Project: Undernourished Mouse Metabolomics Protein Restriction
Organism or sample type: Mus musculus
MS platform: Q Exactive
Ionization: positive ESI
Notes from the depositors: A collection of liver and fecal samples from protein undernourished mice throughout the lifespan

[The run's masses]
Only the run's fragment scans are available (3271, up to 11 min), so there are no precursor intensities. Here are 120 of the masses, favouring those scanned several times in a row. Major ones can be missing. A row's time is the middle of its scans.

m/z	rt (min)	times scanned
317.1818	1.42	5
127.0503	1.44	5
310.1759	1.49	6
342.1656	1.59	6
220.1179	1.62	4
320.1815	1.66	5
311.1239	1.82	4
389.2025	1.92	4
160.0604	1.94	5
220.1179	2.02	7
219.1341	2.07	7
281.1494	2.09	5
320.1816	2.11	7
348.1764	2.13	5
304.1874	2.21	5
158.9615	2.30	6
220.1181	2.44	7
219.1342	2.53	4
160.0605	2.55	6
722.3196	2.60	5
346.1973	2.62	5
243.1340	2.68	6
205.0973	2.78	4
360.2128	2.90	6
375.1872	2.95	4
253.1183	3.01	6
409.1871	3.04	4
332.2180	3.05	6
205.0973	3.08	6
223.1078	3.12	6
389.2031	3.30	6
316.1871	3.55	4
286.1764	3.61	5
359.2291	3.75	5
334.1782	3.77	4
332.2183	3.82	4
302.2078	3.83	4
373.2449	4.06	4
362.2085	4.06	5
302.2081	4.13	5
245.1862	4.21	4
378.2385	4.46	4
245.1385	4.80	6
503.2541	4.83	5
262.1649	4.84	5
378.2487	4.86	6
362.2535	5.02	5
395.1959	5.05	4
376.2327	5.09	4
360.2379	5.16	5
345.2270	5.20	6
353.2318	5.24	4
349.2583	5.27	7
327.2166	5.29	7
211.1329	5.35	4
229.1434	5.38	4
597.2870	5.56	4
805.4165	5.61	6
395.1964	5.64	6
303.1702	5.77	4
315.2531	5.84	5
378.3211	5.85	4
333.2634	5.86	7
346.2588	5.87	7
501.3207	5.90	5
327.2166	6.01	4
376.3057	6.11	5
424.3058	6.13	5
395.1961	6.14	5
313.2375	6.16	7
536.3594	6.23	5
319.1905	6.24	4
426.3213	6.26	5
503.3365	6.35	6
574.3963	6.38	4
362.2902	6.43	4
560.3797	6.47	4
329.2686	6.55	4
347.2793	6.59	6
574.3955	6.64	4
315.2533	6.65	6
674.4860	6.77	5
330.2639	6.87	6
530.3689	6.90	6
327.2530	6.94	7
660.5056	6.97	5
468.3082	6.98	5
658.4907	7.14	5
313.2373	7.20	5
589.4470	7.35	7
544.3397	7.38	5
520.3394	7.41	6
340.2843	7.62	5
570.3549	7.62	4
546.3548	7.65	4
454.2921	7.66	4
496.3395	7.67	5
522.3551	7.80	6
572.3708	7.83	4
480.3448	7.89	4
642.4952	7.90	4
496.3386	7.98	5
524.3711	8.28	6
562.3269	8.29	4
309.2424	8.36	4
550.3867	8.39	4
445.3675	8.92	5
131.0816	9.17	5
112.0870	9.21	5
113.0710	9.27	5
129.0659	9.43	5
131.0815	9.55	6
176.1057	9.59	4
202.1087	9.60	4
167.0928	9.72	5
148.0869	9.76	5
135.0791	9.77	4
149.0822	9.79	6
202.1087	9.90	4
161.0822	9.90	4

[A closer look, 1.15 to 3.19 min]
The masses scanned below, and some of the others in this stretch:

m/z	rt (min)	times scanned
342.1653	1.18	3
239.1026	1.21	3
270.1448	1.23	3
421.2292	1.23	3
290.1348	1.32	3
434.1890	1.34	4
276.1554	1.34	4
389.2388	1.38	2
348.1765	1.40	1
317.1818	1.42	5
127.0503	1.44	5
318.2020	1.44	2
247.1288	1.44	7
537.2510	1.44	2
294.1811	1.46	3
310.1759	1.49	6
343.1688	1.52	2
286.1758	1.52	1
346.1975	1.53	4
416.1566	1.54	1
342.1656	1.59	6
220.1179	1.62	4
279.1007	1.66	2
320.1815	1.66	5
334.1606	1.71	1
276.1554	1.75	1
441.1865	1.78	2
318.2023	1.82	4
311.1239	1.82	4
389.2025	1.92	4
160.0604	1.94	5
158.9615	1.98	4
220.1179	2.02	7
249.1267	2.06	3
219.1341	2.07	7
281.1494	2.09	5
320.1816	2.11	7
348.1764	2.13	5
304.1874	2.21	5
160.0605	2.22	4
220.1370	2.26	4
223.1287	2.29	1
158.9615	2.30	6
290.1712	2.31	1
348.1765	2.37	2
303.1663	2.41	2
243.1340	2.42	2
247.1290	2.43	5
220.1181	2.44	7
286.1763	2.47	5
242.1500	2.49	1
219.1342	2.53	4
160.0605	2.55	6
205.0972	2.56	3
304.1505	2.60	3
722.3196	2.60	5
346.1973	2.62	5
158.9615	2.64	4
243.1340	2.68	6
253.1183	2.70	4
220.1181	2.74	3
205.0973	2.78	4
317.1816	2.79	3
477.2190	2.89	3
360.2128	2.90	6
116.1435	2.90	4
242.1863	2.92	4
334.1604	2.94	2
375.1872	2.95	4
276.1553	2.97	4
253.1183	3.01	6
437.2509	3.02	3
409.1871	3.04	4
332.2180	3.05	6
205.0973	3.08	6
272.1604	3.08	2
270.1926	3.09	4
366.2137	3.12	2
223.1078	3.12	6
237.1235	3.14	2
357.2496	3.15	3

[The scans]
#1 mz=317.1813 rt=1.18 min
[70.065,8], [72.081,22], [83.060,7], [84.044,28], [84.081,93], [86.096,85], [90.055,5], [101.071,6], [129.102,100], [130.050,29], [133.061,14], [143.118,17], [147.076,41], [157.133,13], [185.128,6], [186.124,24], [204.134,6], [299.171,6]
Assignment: C13H25N4O5+; most likely C13H24N4O5 as [M+H]+. No structure assigned. Estimated probability 0.99.
Chance of each structure for C13H24N4O5 [M+H]+:
- Gly-Ile-Gln, CCC(C)C(NC(=O)CN)C(=O)NC(CCC(N)=O)C(=O)O 0.09
- Gly-Leu-Gln, CC(C)CC(NC(=O)CN)C(=O)NC(CCC(N)=O)C(=O)O 0.05
- Leu-Ala-Asn, CC(C)CC(N)C(=O)NC(C)C(=O)NC(CC(N)=O)C(=O)O 0.04
- not listed 0.82
Assigned peaks:
- 299.171 C13H23N4O4+
- 204.134 C8H18N3O3+
- 186.124 C8H16N3O2+
- 185.128 C9H17N2O2+
- 157.133 C8H17N2O+
- 147.076 C5H11N2O3+
- 143.118 C7H15N2O+
- 133.061 C4H9N2O3+
- 130.050 C5H8NO3+
- 129.102 C6H13N2O+
- 101.071 C4H9N2O+
- 90.055 C3H8NO2+
- 86.096 C5H12N+
- 84.081 C5H10N+
- 84.044 C4H6NO+
- 83.060 C4H7N2+
- 72.081 C4H10N+
- 70.065 C4H8N+

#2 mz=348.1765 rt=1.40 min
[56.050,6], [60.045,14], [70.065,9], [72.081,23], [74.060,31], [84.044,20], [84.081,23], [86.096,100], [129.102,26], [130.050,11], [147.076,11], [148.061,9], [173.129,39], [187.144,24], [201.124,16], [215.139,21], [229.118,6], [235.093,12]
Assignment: C14H26N3O7+; most likely C14H25N3O7 as [M+H]+. No structure assigned. Estimated probability 0.97. Likely class: Polypeptides.
Chance of each structure for C14H25N3O7 [M+H]+:
- Leu-Ser-Glu, CC(C)CC(N)C(=O)NC(CO)C(=O)NC(CCC(=O)O)C(=O)O 0.14
- not listed 0.86
Assigned peaks:
- 235.093 C8H15N2O6+
- 229.118 C10H17N2O4+
- 215.139 C10H19N2O3+
- 201.124 C9H17N2O3+
- 187.144 C9H19N2O2+
- 173.129 C8H17N2O2+
- 148.061 C5H10NO4+
- 147.076 C5H11N2O3+
- 130.050 C5H8NO3+
- 129.102 C6H13N2O+
- 86.096 C5H12N+
- 84.081 C5H10N+
- 84.044 C4H6NO+
- 74.060 C3H8NO+
- 72.081 C4H10N+
- 70.065 C4H8N+
- 60.045 C2H6NO+
- 56.050 C3H6N+

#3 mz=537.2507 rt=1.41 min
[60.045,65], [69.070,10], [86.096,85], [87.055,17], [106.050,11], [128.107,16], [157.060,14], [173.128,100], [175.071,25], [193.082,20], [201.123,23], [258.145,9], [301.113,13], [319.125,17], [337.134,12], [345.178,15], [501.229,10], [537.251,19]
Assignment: C20H37N6O11+; most likely C20H36N6O11 as [M+H]+. No structure assigned. Estimated probability 0.97.
Chance of each structure for C20H36N6O11 [M+H]+:
- CCC(C)C(NC(=O)C(N)CO)C(=O)NCC(=O)NC(CO)C(=O)NC(CO)C(=O)NC(CO)C(=O)O (in silico) 0.10
- not listed 0.90
Assigned peaks:
- 537.251 C20H37N6O11+ precursor
- 501.229 C20H33N6O9+
- 337.134 C11H21N4O8+
- 319.125 C11H19N4O7+
- 258.145 C11H20N3O4+
- 201.123 C9H17N2O3+
- 193.082 C6H13N2O5+
- 175.071 C6H11N2O4+
- 173.128 C8H17N2O2+
- 157.060 C6H9N2O3+
- 128.107 C7H14NO+
- 106.050 C3H8NO3+
- 87.055 C3H7N2O+
- 86.096 C5H12N+
- 69.070 C5H9+
- 60.045 C2H6NO+

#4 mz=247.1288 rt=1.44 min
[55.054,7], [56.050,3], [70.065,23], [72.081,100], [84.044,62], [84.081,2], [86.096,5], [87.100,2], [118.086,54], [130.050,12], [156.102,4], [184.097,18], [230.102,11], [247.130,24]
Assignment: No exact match. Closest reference: gamma-Glutamylleucine, CC(C)CC(NC(=O)CCC(N)C(=O)O)C(=O)O ([M+H]+ 261.1445), shifted by -14.0157 (-CH2). 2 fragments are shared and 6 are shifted. So [M+H]+ of C10H18N2O5. Suggests one CH2 fewer (demethylated form or lower homolog). Treat the relationship as a lead only.
Assigned peaks:
- 247.130 C10H19N2O5+ precursor
- 230.102 C10H16NO5+
- 184.097 C9H14NO3+
- 156.102 C8H14NO2+
- 130.050 C5H8NO3+
- 118.086 C5H12NO2+
- 86.096 C5H12N+
- 84.044 C4H6NO+
- 72.081 C4H10N+
- 56.050 C3H6N+

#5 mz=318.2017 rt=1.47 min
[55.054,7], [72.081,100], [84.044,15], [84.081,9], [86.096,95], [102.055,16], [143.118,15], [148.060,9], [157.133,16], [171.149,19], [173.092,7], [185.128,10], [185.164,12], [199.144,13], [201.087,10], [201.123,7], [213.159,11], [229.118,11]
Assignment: C14H28N3O5+; most likely C14H27N3O5 as [M+H]+. No structure assigned. Estimated probability 0.97. Likely class: Polypeptides.
Assigned peaks:
- 229.118 C10H17N2O4+
- 213.159 C11H21N2O2+
- 201.123 C9H17N2O3+
- 201.087 C8H13N2O4+
- 199.144 C10H19N2O2+
- 185.164 C10H21N2O+
- 185.128 C9H17N2O2+
- 173.092 C7H13N2O3+
- 171.149 C9H19N2O+
- 157.133 C8H17N2O+
- 148.060 C5H10NO4+
- 143.118 C7H15N2O+
- 102.055 C4H8NO2+
- 86.096 C5H12N+
- 84.081 C5H10N+
- 84.044 C4H6NO+
- 72.081 C4H10N+
- 55.054 C4H7+

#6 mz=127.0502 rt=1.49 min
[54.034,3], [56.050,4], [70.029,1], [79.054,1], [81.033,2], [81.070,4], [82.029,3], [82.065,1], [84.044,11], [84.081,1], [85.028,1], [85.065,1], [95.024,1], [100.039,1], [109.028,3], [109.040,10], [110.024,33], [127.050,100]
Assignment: Putatively Thymine (C5H6N2O2, [M+H]+): c1(=O)[nH]c(=O)[nH]cc1C.
Assigned peaks:
- 127.050 C5H7N2O2+ precursor
- 110.024 C5H4NO2+
- 109.040 C5H5N2O+
- 84.044 C4H6NO+
- 82.029 C4H4NO+
- 56.050 C3H6N+
- 54.034 C3H4N+

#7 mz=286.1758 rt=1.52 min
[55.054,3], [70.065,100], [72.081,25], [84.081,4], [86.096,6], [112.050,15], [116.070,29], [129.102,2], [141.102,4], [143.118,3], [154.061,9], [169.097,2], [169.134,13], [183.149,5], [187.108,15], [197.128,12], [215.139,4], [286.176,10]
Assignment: C13H24N3O4+; most likely C13H23N3O4 as [M+H]+. No structure assigned. Estimated probability 0.98.
Assigned peaks:
- 286.176 C13H24N3O4+ precursor
- 215.139 C10H19N2O3+
- 197.128 C10H17N2O2+
- 187.108 C8H15N2O3+
- 183.149 C10H19N2O+
- 169.134 C9H17N2O+
- 154.061 C6H8N3O2+
- 116.070 C5H10NO2+
- 112.050 C4H6N3O+
- 86.096 C5H12N+
- 84.081 C5H10N+
- 72.081 C4H10N+
- 70.065 C4H8N+

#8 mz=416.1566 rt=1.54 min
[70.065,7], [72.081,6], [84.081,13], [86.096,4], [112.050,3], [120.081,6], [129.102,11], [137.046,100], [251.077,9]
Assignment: Best ion formula, uncertain: C19H22N5O6+. Estimated probability 0.55.
Chance of each structure for C19H21N5O6 [M+H]+:
- NC(Cc1ccccc1)C(=O)OCC1OC(n2cnc3c(=O)[nH]cnc32)C(O)C1O 0.35
- not listed 0.65
Assigned peaks:
- 251.077 C10H11N4O4+
- 137.046 C5H5N4O+
- 129.102 C6H13N2O+
- 120.081 C8H10N+
- 84.081 C5H10N+
- 72.081 C4H10N+
- 70.065 C4H8N+

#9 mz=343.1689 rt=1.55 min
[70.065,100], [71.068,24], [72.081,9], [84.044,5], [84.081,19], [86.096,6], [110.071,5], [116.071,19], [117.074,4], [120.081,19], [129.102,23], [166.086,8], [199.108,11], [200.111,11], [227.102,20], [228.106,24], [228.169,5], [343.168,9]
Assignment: Tentatively Pro-Glu-Pro, O=C(O)CCC(NC(=O)C1CCCN1)C(=O)N1CCCC1C(=O)O or a related isomer (C15H23N3O6, [M+H]+). The selected precursor is its M+1 isotope peak. Estimated probability 0.65.

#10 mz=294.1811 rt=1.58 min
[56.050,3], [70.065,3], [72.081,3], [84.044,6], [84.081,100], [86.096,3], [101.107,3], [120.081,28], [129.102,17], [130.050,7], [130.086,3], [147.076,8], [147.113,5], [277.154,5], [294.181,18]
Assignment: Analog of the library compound (NCCCCC(NC(=O)Cc1ccccc1)C(=O)O); mass difference +29.0265, +CH3N. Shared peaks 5, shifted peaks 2. Likely C15H23N3O3, observed as [M+H]+. The link is tentative.
Assigned peaks:
- 294.181 C15H24N3O3+ precursor
- 277.154 C15H21N2O3+
- 147.113 C6H15N2O2+
- 130.086 C6H12NO2+
- 129.102 C6H13N2O+
- 120.081 C8H10N+
- 101.107 C5H13N2+
- 84.081 C5H10N+
- 56.050 C3H6N+

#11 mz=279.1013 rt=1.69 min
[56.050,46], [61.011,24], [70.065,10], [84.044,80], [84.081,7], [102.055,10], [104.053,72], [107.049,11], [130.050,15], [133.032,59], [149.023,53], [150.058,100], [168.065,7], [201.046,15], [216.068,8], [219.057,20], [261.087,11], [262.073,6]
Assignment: Level 3: C10H18N2O5S | [M+H]+ | gamma-Glutamylmethionine or isomer | CSCCC(N=C(O)CCC(N)C(=O)O)C(=O)O. Belongs to Organic acids and derivatives > Carboxylic acids and derivatives.
Assigned peaks:
- 262.073 C10H16NO5S+
- 216.068 C9H14NO3S+
- 168.065 C8H10NO3+
- 150.058 C5H12NO2S+
- 133.032 C5H9O2S+
- 130.050 C5H8NO3+
- 104.053 C4H10NS+
- 102.055 C4H8NO2+
- 84.044 C4H6NO+
- 61.011 C2H5S+
- 56.050 C3H6N+

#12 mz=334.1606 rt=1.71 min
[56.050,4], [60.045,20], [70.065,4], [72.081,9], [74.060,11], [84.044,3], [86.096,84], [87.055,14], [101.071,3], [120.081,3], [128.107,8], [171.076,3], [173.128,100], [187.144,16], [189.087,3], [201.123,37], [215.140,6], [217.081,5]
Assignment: C13H24N3O7+; most likely C13H23N3O7 as [M+H]+. No structure assigned. Estimated probability 1.00.
Chance of each structure for C13H23N3O7 [M+H]+:
- Ser-Leu-Asp, CC(C)CC(NC(=O)C(N)CO)C(=O)NC(CC(=O)O)C(=O)O 0.11
- Ser-Ile-Asp, CCC(C)C(NC(=O)C(N)CO)C(=O)NC(CC(=O)O)C(=O)O 0.03
- not listed 0.86
Assigned peaks:
- 217.081 C8H13N2O5+
- 215.140 C10H19N2O3+
- 201.123 C9H17N2O3+
- 187.144 C9H19N2O2+
- 173.128 C8H17N2O2+
- 128.107 C7H14NO+
- 87.055 C3H7N2O+
- 86.096 C5H12N+
- 74.060 C3H8NO+
- 72.081 C4H10N+
- 60.045 C2H6NO+

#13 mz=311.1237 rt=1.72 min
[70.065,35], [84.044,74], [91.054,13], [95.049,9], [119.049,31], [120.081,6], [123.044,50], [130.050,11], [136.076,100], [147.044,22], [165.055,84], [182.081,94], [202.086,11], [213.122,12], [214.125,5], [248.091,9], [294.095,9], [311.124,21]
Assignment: [M+H]+ of Glutamyltyrosine (C14H18N2O6); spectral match. NC(CCC(=O)NC(Cc1ccc(O)cc1)C(=O)O)C(=O)O.
Assigned peaks:
- 311.124 C14H19N2O6+ precursor
- 248.091 C13H14NO4+
- 202.086 C12H12NO2+
- 182.081 C9H12NO3+
- 165.055 C9H9O3+
- 147.044 C9H7O2+
- 136.076 C8H10NO+ tyrosine immonium
- 130.050 C5H8NO3+
- 123.044 C7H7O2+
- 119.049 C8H7O+
- 95.049 C6H7O+
- 91.054 C7H7+ benzyl/tropylium
- 84.044 C4H6NO+

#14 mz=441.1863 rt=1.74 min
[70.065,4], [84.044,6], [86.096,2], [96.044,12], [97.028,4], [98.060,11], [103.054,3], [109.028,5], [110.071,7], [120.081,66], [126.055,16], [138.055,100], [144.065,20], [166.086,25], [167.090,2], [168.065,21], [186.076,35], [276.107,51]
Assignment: C20H29N2O9+; most likely C20H28N2O9 as [M+H]+. No structure assigned. Estimated probability 0.99.
Assigned peaks:
- 276.107 C11H18NO7+
- 186.076 C8H12NO4+
- 168.065 C8H10NO3+
- 166.086 C9H12NO2+
- 144.065 C6H10NO3+
- 138.055 C7H8NO2+
- 126.055 C6H8NO2+
- 120.081 C8H10N+
- 109.028 C6H5O2+
- 98.060 C5H8NO+
- 96.044 C5H6NO+
- 84.044 C4H6NO+
- 70.065 C4H8N+

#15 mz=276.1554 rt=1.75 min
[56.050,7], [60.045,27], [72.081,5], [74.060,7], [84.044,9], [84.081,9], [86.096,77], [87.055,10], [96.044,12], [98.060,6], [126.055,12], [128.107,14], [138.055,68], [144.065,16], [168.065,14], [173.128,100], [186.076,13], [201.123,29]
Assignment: C11H22N3O5+; most likely C11H21N3O5 as [M+H]+. No structure assigned. Estimated probability 0.98. Likely class: Carboxylic acids and derivatives.
Chance of each structure for C11H21N3O5 [M+H]+:
- Ser-Ile-Gly, CCC(C)C(NC(=O)C(N)CO)C(=O)NCC(=O)O 0.15
- Ser-Leu-Gly, CC(C)CC(NC(=O)C(N)CO)C(=O)NCC(=O)O 0.03
- not listed 0.82
Assigned peaks:
- 201.123 C9H17N2O3+
- 186.076 C8H12NO4+
- 173.128 C8H17N2O2+
- 168.065 C8H10NO3+
- 144.065 C6H10NO3+
- 138.055 C7H8NO2+
- 128.107 C7H14NO+
- 126.055 C6H8NO2+
- 98.060 C5H8NO+
- 96.044 C5H6NO+
- 87.055 C3H7N2O+
- 86.096 C5H12N+
- 84.081 C5H10N+
- 84.044 C4H6NO+
- 74.060 C3H8NO+
- 72.081 C4H10N+
- 60.045 C2H6NO+
- 56.050 C3H6N+

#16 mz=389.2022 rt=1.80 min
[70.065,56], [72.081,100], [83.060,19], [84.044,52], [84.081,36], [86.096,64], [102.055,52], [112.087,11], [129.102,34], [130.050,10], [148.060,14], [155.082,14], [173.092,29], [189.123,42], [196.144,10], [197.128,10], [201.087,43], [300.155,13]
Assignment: C16H29N4O7+; most likely C16H28N4O7 as [M+H]+. No structure assigned. Estimated probability 0.98. Likely class: Polypeptides.
Assigned peaks:
- 300.155 C13H22N3O5+
- 201.087 C8H13N2O4+
- 197.128 C10H17N2O2+
- 196.144 C10H18N3O+
- 189.123 C8H17N2O3+
- 173.092 C7H13N2O3+
- 155.082 C7H11N2O2+
- 148.060 C5H10NO4+
- 130.050 C5H8NO3+
- 129.102 C6H13N2O+
- 112.087 C5H10N3+
- 102.055 C4H8NO2+
- 86.096 C5H12N+
- 84.081 C5H10N+
- 84.044 C4H6NO+
- 83.060 C4H7N2+
- 72.081 C4H10N+
- 70.065 C4H8N+

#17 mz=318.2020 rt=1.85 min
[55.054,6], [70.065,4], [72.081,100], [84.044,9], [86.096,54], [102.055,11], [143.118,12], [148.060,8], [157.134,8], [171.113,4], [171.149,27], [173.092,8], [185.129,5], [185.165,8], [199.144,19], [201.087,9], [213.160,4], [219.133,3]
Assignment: C14H28N3O5+; most likely C14H27N3O5 as [M+H]+. No structure assigned. Estimated probability 1.00.
Assigned peaks:
- 213.160 C11H21N2O2+
- 201.087 C8H13N2O4+
- 199.144 C10H19N2O2+
- 185.165 C10H21N2O+
- 185.129 C9H17N2O2+
- 173.092 C7H13N2O3+
- 171.149 C9H19N2O+
- 157.134 C8H17N2O+
- 148.060 C5H10NO4+
- 143.118 C7H15N2O+
- 102.055 C4H8NO2+
- 86.096 C5H12N+
- 84.044 C4H6NO+
- 72.081 C4H10N+
- 70.065 C4H8N+
- 55.054 C4H7+

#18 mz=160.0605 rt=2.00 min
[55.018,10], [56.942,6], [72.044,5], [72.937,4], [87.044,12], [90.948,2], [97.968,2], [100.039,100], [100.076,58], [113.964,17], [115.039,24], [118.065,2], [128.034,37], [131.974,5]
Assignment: C6H10NO4+; most likely C6H9NO4 as [M+H]+. No structure assigned. Estimated probability 0.96.
Chance of each structure for C6H9NO4 [M+H]+:
- COC(=O)CCC(=O)C(N)=O (in silico) 0.17
- not listed 0.83
Assigned peaks:
- 128.034 C5H6NO3+
- 115.039 C5H7O3+
- 100.039 C4H6NO2+
- 87.044 C4H7O2+
- 72.044 C3H6NO+
- 55.018 C3H3O+

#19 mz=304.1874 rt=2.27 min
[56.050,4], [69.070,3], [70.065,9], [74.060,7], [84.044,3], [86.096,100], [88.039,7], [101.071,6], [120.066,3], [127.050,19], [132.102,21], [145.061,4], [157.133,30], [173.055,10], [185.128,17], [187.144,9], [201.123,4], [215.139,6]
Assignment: C13H26N3O5+; most likely C13H25N3O5 as [M+H]+. No structure assigned. Estimated probability 0.98. Likely class: Polypeptides.
Chance of each structure for C13H25N3O5 [M+H]+:
- Ile-Ala-Thr, CCC(C)C(N)C(=O)NC(C)C(=O)NC(C(=O)O)C(C)O 0.23
- Ile-Thr-Ala, CCC(C)C(N)C(=O)NC(C(=O)NC(C)C(=O)O)C(C)O 0.04
- not listed 0.73
Assigned peaks:
- 215.139 C10H19N2O3+
- 187.144 C9H19N2O2+
- 185.128 C9H17N2O2+
- 173.055 C6H9N2O4+
- 157.133 C8H17N2O+
- 132.102 C6H14NO2+
- 127.050 C5H7N2O2+
- 101.071 C4H9N2O+
- 88.039 C3H6NO2+
- 86.096 C5H12N+
- 74.060 C3H8NO+
- 70.065 C4H8N+

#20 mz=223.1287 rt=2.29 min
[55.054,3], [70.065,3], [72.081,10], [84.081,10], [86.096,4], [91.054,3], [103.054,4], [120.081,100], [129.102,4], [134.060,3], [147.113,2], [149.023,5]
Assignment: Formula candidates: C8H19N2O5+ 0.86. Assuming C8H19N2O5+: peaks explained: 129.102 C6H13N2O+, 86.096 C5H12N+, 84.081 C5H10N+, 72.081 C4H10N+.

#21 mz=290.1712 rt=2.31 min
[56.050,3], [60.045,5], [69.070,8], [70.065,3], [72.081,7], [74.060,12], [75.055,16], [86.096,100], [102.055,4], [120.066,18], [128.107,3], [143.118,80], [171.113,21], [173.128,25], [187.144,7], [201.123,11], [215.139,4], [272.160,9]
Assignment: C12H24N3O5+; most likely C12H23N3O5 as [M+H]+. No structure assigned. Estimated probability 1.00.
Chance of each structure for C12H23N3O5 [M+H]+:
- Gly-Ile-Thr, CCC(C)C(NC(=O)CN)C(=O)NC(C(=O)O)C(C)O 0.23
- Gly-Leu-Thr, CC(C)CC(NC(=O)CN)C(=O)NC(C(=O)O)C(C)O 0.05
- not listed 0.72
Assigned peaks:
- 272.160 C12H22N3O4+
- 215.139 C10H19N2O3+
- 201.123 C9H17N2O3+
- 187.144 C9H19N2O2+
- 173.128 C8H17N2O2+
- 171.113 C8H15N2O2+
- 143.118 C7H15N2O+
- 120.066 C4H10NO3+
- 102.055 C4H8NO2+
- 86.096 C5H12N+
- 75.055 C2H7N2O+
- 74.060 C3H8NO+
- 72.081 C4H10N+
- 69.070 C5H9+
- 60.045 C2H6NO+

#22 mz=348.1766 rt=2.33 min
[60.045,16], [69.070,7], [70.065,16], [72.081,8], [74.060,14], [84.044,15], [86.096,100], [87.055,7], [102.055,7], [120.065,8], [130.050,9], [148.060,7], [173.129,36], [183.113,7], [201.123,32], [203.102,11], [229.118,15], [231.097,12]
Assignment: Tentatively Ile-Asp-Thr, CCC(C)C(N)C(=O)NC(CC(=O)O)C(=O)NC(C(=O)O)C(C)O or a related isomer (C14H25N3O7, [M+H]+). Estimated probability 0.52. Likely class: Polypeptides.
Chance of each structure for C14H25N3O7 [M+H]+:
- Ile-Asp-Thr, CCC(C)C(N)C(=O)NC(CC(=O)O)C(=O)NC(C(=O)O)C(C)O 0.35
- Leu-Asp-Thr, CC(C)CC(N)C(=O)NC(CC(=O)O)C(=O)NC(C(=O)O)C(C)O 0.05
- not listed 0.60
Assigned peaks:
- 231.097 C9H15N2O5+
- 229.118 C10H17N2O4+
- 203.102 C8H15N2O4+
- 201.123 C9H17N2O3+
- 183.113 C9H15N2O2+
- 173.129 C8H17N2O2+
- 148.060 C5H10NO4+
- 130.050 C5H8NO3+
- 120.065 C4H10NO3+
- 102.055 C4H8NO2+
- 87.055 C3H7N2O+
- 86.096 C5H12N+
- 84.044 C4H6NO+
- 74.060 C3H8NO+
- 72.081 C4H10N+
- 70.065 C4H8N+
- 69.070 C5H9+
- 60.045 C2H6NO+

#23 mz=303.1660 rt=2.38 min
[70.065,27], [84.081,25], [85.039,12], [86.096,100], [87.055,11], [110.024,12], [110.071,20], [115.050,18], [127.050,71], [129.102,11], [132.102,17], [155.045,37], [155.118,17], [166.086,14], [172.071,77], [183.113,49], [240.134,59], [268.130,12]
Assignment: C12H23N4O5+; most likely C12H22N4O5 as [M+H]+. No structure assigned. Estimated probability 0.99.
Chance of each structure for C12H22N4O5 [M+H]+:
- Gly-Asn-Ile, CCC(C)C(NC(=O)C(CC(N)=O)NC(=O)CN)C(=O)O 0.26
- Neuromedin B (1-3), CC(C)CC(NC(=O)C(CC(N)=O)NC(=O)CN)C(=O)O 0.03
- not listed 0.71
Assigned peaks:
- 268.130 C12H18N3O4+
- 240.134 C11H18N3O3+
- 183.113 C9H15N2O2+
- 172.071 C6H10N3O3+
- 166.086 C9H12NO2+
- 155.118 C8H15N2O+
- 155.045 C6H7N2O3+
- 132.102 C6H14NO2+
- 129.102 C6H13N2O+
- 127.050 C5H7N2O2+
- 115.050 C4H7N2O2+
- 110.071 C5H8N3+
- 110.024 C5H4NO2+
- 87.055 C3H7N2O+
- 86.096 C5H12N+
- 85.039 C3H5N2O+
- 84.081 C5H10N+
- 70.065 C4H8N+

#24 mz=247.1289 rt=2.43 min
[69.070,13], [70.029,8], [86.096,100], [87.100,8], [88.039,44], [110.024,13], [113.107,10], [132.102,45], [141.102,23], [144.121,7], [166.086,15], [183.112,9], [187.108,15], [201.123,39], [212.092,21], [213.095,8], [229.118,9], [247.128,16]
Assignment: C10H19N2O5+; most likely C10H18N2O5 as [M+H]+. No structure assigned. Estimated probability 0.99.
Chance of each structure for C10H18N2O5 [M+H]+:
- Asp-Ile, CCC(C)C(NC(=O)C(N)CC(=O)O)C(=O)O 0.23
- aspartylleucine, CC(C)CC(NC(=O)C(N)CC(=O)O)C(=O)O 0.15
- not listed 0.62
Assigned peaks:
- 247.128 C10H19N2O5+ precursor
- 229.118 C10H17N2O4+
- 212.092 C10H14NO4+
- 201.123 C9H17N2O3+
- 187.108 C8H15N2O3+
- 183.112 C9H15N2O2+
- 166.086 C9H12NO2+
- 141.102 C7H13N2O+
- 132.102 C6H14NO2+
- 113.107 C6H13N2+
- 110.024 C5H4NO2+
- 88.039 C3H6NO2+
- 86.096 C5H12N+
- 70.029 C3H4NO+
- 69.070 C5H9+

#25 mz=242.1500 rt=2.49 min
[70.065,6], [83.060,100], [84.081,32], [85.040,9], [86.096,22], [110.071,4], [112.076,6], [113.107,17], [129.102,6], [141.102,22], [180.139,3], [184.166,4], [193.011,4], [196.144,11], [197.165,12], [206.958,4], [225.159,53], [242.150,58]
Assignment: Ion formula C11H20N3O3+; adduct and structure open. Another ion of the same compound would help confirm this. Estimated probability 0.94.
Assigned peaks:
- 242.150 C11H20N3O3+ precursor
- 196.144 C10H18N3O+
- 141.102 C7H13N2O+
- 129.102 C6H13N2O+
- 113.107 C6H13N2+
- 112.076 C6H10NO+
- 86.096 C5H12N+
- 85.040 C3H5N2O+
- 84.081 C5H10N+
- 83.060 C4H7N2+
- 70.065 C4H8N+

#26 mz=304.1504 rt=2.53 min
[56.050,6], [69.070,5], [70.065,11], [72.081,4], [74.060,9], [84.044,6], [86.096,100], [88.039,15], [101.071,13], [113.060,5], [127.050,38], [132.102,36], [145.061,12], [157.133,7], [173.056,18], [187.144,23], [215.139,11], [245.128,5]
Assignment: C12H22N3O6+; most likely C12H21N3O6 as [M+H]+. No structure assigned. Estimated probability 0.99.
Chance of each structure for C12H21N3O6 [M+H]+:
- Gly-Asp-Leu, CC(C)CC(NC(=O)C(CC(=O)O)NC(=O)CN)C(=O)O 0.11
- Gly-Asp-Ile, CCC(C)C(NC(=O)C(CC(=O)O)NC(=O)CN)C(=O)O 0.11
- not listed 0.78
Assigned peaks:
- 215.139 C10H19N2O3+
- 187.144 C9H19N2O2+
- 173.056 C6H9N2O4+
- 157.133 C8H17N2O+
- 145.061 C5H9N2O3+
- 132.102 C6H14NO2+
- 127.050 C5H7N2O2+
- 113.060 C6H9O2+
- 101.071 C4H9N2O+
- 88.039 C3H6NO2+
- 86.096 C5H12N+
- 84.044 C4H6NO+
- 74.060 C3H8NO+
- 72.081 C4H10N+
- 70.065 C4H8N+
- 69.070 C5H9+
- 56.050 C3H6N+

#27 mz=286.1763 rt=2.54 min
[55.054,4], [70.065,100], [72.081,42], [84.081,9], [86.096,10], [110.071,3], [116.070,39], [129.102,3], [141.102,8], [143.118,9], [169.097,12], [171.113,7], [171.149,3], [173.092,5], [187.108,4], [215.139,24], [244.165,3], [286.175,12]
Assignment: C13H24N3O4+; most likely C13H23N3O4 as [M+H]+. No structure assigned. Estimated probability 0.99. Likely class: Carboxylic acids and derivatives.
Assigned peaks:
- 286.175 C13H24N3O4+ precursor
- 215.139 C10H19N2O3+
- 173.092 C7H13N2O3+
- 171.113 C8H15N2O2+
- 169.097 C8H13N2O2+
- 143.118 C7H15N2O+
- 141.102 C7H13N2O+
- 116.070 C5H10NO2+
- 86.096 C5H12N+
- 84.081 C5H10N+
- 72.081 C4H10N+
- 70.065 C4H8N+

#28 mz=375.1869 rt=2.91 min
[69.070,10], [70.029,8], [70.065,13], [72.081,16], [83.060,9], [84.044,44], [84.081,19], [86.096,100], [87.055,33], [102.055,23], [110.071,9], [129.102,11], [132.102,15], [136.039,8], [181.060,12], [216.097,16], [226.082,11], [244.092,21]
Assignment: Tentatively Asn-Glu-Ile, CCC(C)C(NC(=O)C(CCC(=O)O)NC(=O)C(N)CC(N)=O)C(=O)O or a related isomer (C15H26N4O7, [M+H]+). Estimated probability 0.52. Likely class: Polypeptides.
Chance of each structure for C15H26N4O7 [M+H]+:
- Asn-Glu-Ile, CCC(C)C(NC(=O)C(CCC(=O)O)NC(=O)C(N)CC(N)=O)C(=O)O 0.34
- Asn-Glu-Leu, CC(C)CC(NC(=O)C(CCC(=O)O)NC(=O)C(N)CC(N)=O)C(=O)O 0.03
- not listed 0.63
Assigned peaks:
- 244.092 C9H14N3O5+
- 226.082 C9H12N3O4+
- 216.097 C8H14N3O4+
- 181.060 C8H9N2O3+
- 136.039 C7H6NO2+
- 132.102 C6H14NO2+
- 129.102 C6H13N2O+
- 110.071 C5H8N3+
- 102.055 C4H8NO2+
- 87.055 C3H7N2O+
- 86.096 C5H12N+
- 84.081 C5H10N+
- 84.044 C4H6NO+
- 83.060 C4H7N2+
- 72.081 C4H10N+
- 70.065 C4H8N+
- 70.029 C3H4NO+
- 69.070 C5H9+

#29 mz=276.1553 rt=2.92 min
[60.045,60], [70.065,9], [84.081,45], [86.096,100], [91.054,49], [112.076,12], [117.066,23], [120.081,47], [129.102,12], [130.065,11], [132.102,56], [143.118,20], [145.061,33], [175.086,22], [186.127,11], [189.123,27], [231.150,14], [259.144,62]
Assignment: C11H22N3O5+; most likely C11H21N3O5 as [M+H]+. No structure assigned. Estimated probability 0.90. Likely class: Carboxylic acids and derivatives.
Chance of each structure for C11H21N3O5 [M+H]+:
- Ser-Gly-Leu, CC(C)CC(NC(=O)CNC(=O)C(N)CO)C(=O)O 0.27
- Ser-Gly-Ile, CCC(C)C(NC(=O)CNC(=O)C(N)CO)C(=O)O 0.09
- not listed 0.64
Assigned peaks:
- 189.123 C8H17N2O3+
- 175.086 C10H11N2O+
- 145.061 C5H9N2O3+
- 143.118 C7H15N2O+
- 132.102 C6H14NO2+
- 130.065 C9H8N+
- 129.102 C6H13N2O+
- 120.081 C8H10N+
- 117.066 C4H9N2O2+
- 112.076 C6H10NO+
- 91.054 C7H7+
- 86.096 C5H12N+
- 84.081 C5H10N+
- 70.065 C4H8N+
- 60.045 C2H6NO+

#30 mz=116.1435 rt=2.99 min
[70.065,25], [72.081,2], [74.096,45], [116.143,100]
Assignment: C7H18N+; most likely C7H17N as [M+H]+. No structure assigned. Estimated probability 0.88. Likely class: Organonitrogen compounds.
Assigned peaks:
- 116.143 C7H18N+ precursor
- 74.096 C4H12N+

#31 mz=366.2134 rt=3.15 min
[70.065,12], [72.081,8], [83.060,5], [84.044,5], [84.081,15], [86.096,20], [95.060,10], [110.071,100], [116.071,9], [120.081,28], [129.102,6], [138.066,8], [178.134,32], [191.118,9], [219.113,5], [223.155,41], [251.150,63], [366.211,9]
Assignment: C17H28N5O4+; most likely C17H27N5O4 as [M+H]+. No structure assigned. Estimated probability 0.97. Likely class: Carboxylic acids and derivatives.
Chance of each structure for C17H27N5O4 [M+H]+:
- CCC(C)C(NC(=O)C(N)Cc1cnc[nH]1)C(=O)N1CCCC1C(=O)O 0.17
- CC(C)CC(NC(=O)C(N)Cc1cnc[nH]1)C(=O)N1CCCC1C(=O)O 0.16
- not listed 0.67
Assigned peaks:
- 366.211 C17H28N5O4+ precursor
- 251.150 C12H19N4O2+
- 223.155 C11H19N4O+
- 219.113 C12H15N2O2+
- 191.118 C11H15N2O+
- 178.134 C10H16N3+
- 138.066 C6H8N3O+
- 129.102 C6H13N2O+
- 120.081 C8H10N+
- 116.071 C5H10NO2+
- 110.071 C5H8N3+
- 95.060 C5H7N2+
- 86.096 C5H12N+
- 84.081 C5H10N+
- 84.044 C4H6NO+
- 83.060 C4H7N2+
- 72.081 C4H10N+
- 70.065 C4H8N+

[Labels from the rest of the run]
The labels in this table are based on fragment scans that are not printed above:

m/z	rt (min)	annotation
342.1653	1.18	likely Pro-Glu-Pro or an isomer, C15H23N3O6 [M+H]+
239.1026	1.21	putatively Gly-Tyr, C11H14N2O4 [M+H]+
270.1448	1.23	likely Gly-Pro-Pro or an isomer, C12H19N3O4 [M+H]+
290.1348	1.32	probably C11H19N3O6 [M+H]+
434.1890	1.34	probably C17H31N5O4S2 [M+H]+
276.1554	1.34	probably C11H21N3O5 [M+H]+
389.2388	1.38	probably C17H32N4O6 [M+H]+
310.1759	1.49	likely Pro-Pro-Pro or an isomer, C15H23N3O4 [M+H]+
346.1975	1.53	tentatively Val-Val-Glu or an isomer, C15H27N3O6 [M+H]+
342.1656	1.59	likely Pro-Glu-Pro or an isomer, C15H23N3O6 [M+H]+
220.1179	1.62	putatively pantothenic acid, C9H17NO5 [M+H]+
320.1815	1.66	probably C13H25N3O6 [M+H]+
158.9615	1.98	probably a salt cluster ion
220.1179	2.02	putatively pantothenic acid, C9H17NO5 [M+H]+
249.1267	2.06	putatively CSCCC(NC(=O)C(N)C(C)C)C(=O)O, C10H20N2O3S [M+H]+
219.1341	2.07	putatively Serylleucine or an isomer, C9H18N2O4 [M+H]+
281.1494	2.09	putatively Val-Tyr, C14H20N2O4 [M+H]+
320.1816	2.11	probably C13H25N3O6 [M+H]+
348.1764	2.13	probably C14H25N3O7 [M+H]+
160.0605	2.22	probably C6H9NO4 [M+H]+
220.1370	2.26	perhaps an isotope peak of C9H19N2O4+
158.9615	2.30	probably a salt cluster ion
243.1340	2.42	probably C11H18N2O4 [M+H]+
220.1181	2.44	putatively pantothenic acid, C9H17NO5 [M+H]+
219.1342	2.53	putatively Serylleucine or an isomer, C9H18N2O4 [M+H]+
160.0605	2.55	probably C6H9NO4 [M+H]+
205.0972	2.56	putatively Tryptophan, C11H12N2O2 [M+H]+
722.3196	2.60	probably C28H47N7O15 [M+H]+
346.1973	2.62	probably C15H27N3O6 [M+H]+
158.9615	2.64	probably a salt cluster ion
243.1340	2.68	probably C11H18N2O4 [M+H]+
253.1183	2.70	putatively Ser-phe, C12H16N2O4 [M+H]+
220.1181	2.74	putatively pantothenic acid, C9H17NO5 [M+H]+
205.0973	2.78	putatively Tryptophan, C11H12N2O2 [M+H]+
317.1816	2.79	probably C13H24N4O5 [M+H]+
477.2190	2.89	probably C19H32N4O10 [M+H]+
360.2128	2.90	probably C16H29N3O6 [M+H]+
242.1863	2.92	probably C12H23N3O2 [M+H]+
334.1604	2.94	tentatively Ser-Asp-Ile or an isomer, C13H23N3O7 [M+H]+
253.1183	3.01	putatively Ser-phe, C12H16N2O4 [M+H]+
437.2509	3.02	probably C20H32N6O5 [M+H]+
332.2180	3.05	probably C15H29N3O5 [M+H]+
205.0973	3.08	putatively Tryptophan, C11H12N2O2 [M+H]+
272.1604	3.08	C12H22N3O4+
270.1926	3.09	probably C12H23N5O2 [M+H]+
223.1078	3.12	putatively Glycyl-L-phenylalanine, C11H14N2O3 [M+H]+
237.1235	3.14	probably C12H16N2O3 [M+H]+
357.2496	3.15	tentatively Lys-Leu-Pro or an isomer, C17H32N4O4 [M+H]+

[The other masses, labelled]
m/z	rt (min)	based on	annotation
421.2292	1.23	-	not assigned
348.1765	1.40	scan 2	probably C14H25N3O7 [M+H]+
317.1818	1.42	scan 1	probably C13H24N4O5 [M+H]+
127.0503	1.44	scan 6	putatively Thymine, C5H6N2O2 [M+H]+
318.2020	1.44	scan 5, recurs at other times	probably C14H27N3O5 [M+H]+ (perhaps background, or a peak's tail)
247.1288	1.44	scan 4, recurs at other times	probably C10H18N2O5 [M+H]+ (perhaps background, or a peak's tail)
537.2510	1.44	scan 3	probably C20H36N6O11 [M+H]+
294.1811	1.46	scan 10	probably C15H23N3O3 [M+H]+
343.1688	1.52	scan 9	perhaps an isotope peak of C15H24N3O6+
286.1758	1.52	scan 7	probably C13H23N3O4 [M+H]+
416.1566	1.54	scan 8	tentatively C19H22N5O6+
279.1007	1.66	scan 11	tentatively gamma-Glutamylmethionine or an isomer, C10H18N2O5S [M+H]+
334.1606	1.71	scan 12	probably C13H23N3O7 [M+H]+
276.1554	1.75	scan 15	probably C11H21N3O5 [M+H]+
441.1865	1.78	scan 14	probably C20H28N2O9 [M+H]+
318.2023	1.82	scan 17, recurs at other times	probably C14H27N3O5 [M+H]+ (perhaps background, or a peak's tail)
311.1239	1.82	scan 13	putatively Glutamyltyrosine, C14H18N2O6 [M+H]+
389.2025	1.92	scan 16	probably C16H28N4O7 [M+H]+
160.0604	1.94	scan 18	probably C6H9NO4 [M+H]+
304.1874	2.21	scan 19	probably C13H25N3O5 [M+H]+
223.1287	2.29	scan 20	not assigned
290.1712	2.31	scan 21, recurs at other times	probably C12H23N3O5 [M+H]+ (perhaps background, or a peak's tail)
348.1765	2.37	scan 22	tentatively Ile-Asp-Thr or an isomer, C14H25N3O7 [M+H]+
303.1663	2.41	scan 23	probably C12H22N4O5 [M+H]+
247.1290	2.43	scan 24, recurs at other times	probably C10H18N2O5 [M+H]+ (perhaps background, or a peak's tail)
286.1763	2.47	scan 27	probably C13H23N3O4 [M+H]+
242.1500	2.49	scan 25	probably C11H20N3O3+
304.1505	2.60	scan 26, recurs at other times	probably C12H21N3O6 [M+H]+ (perhaps background, or a peak's tail)
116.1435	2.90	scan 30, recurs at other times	probably C7H17N [M+H]+ (perhaps background, or a peak's tail)
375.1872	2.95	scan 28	tentatively Asn-Glu-Ile or an isomer, C15H26N4O7 [M+H]+
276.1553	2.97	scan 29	probably C11H21N3O5 [M+H]+
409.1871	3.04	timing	probably [2M+H]+ of the molecule that gives 205.0973 (putatively Tryptophan)
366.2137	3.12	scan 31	probably C17H27N5O4 [M+H]+

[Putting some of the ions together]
- At 3.08 min, 2 masses probably come from one molecule, putatively Tryptophan (C11H12N2O2): 205.0973 [M+H]+ and 409.1871 [2M+H]+.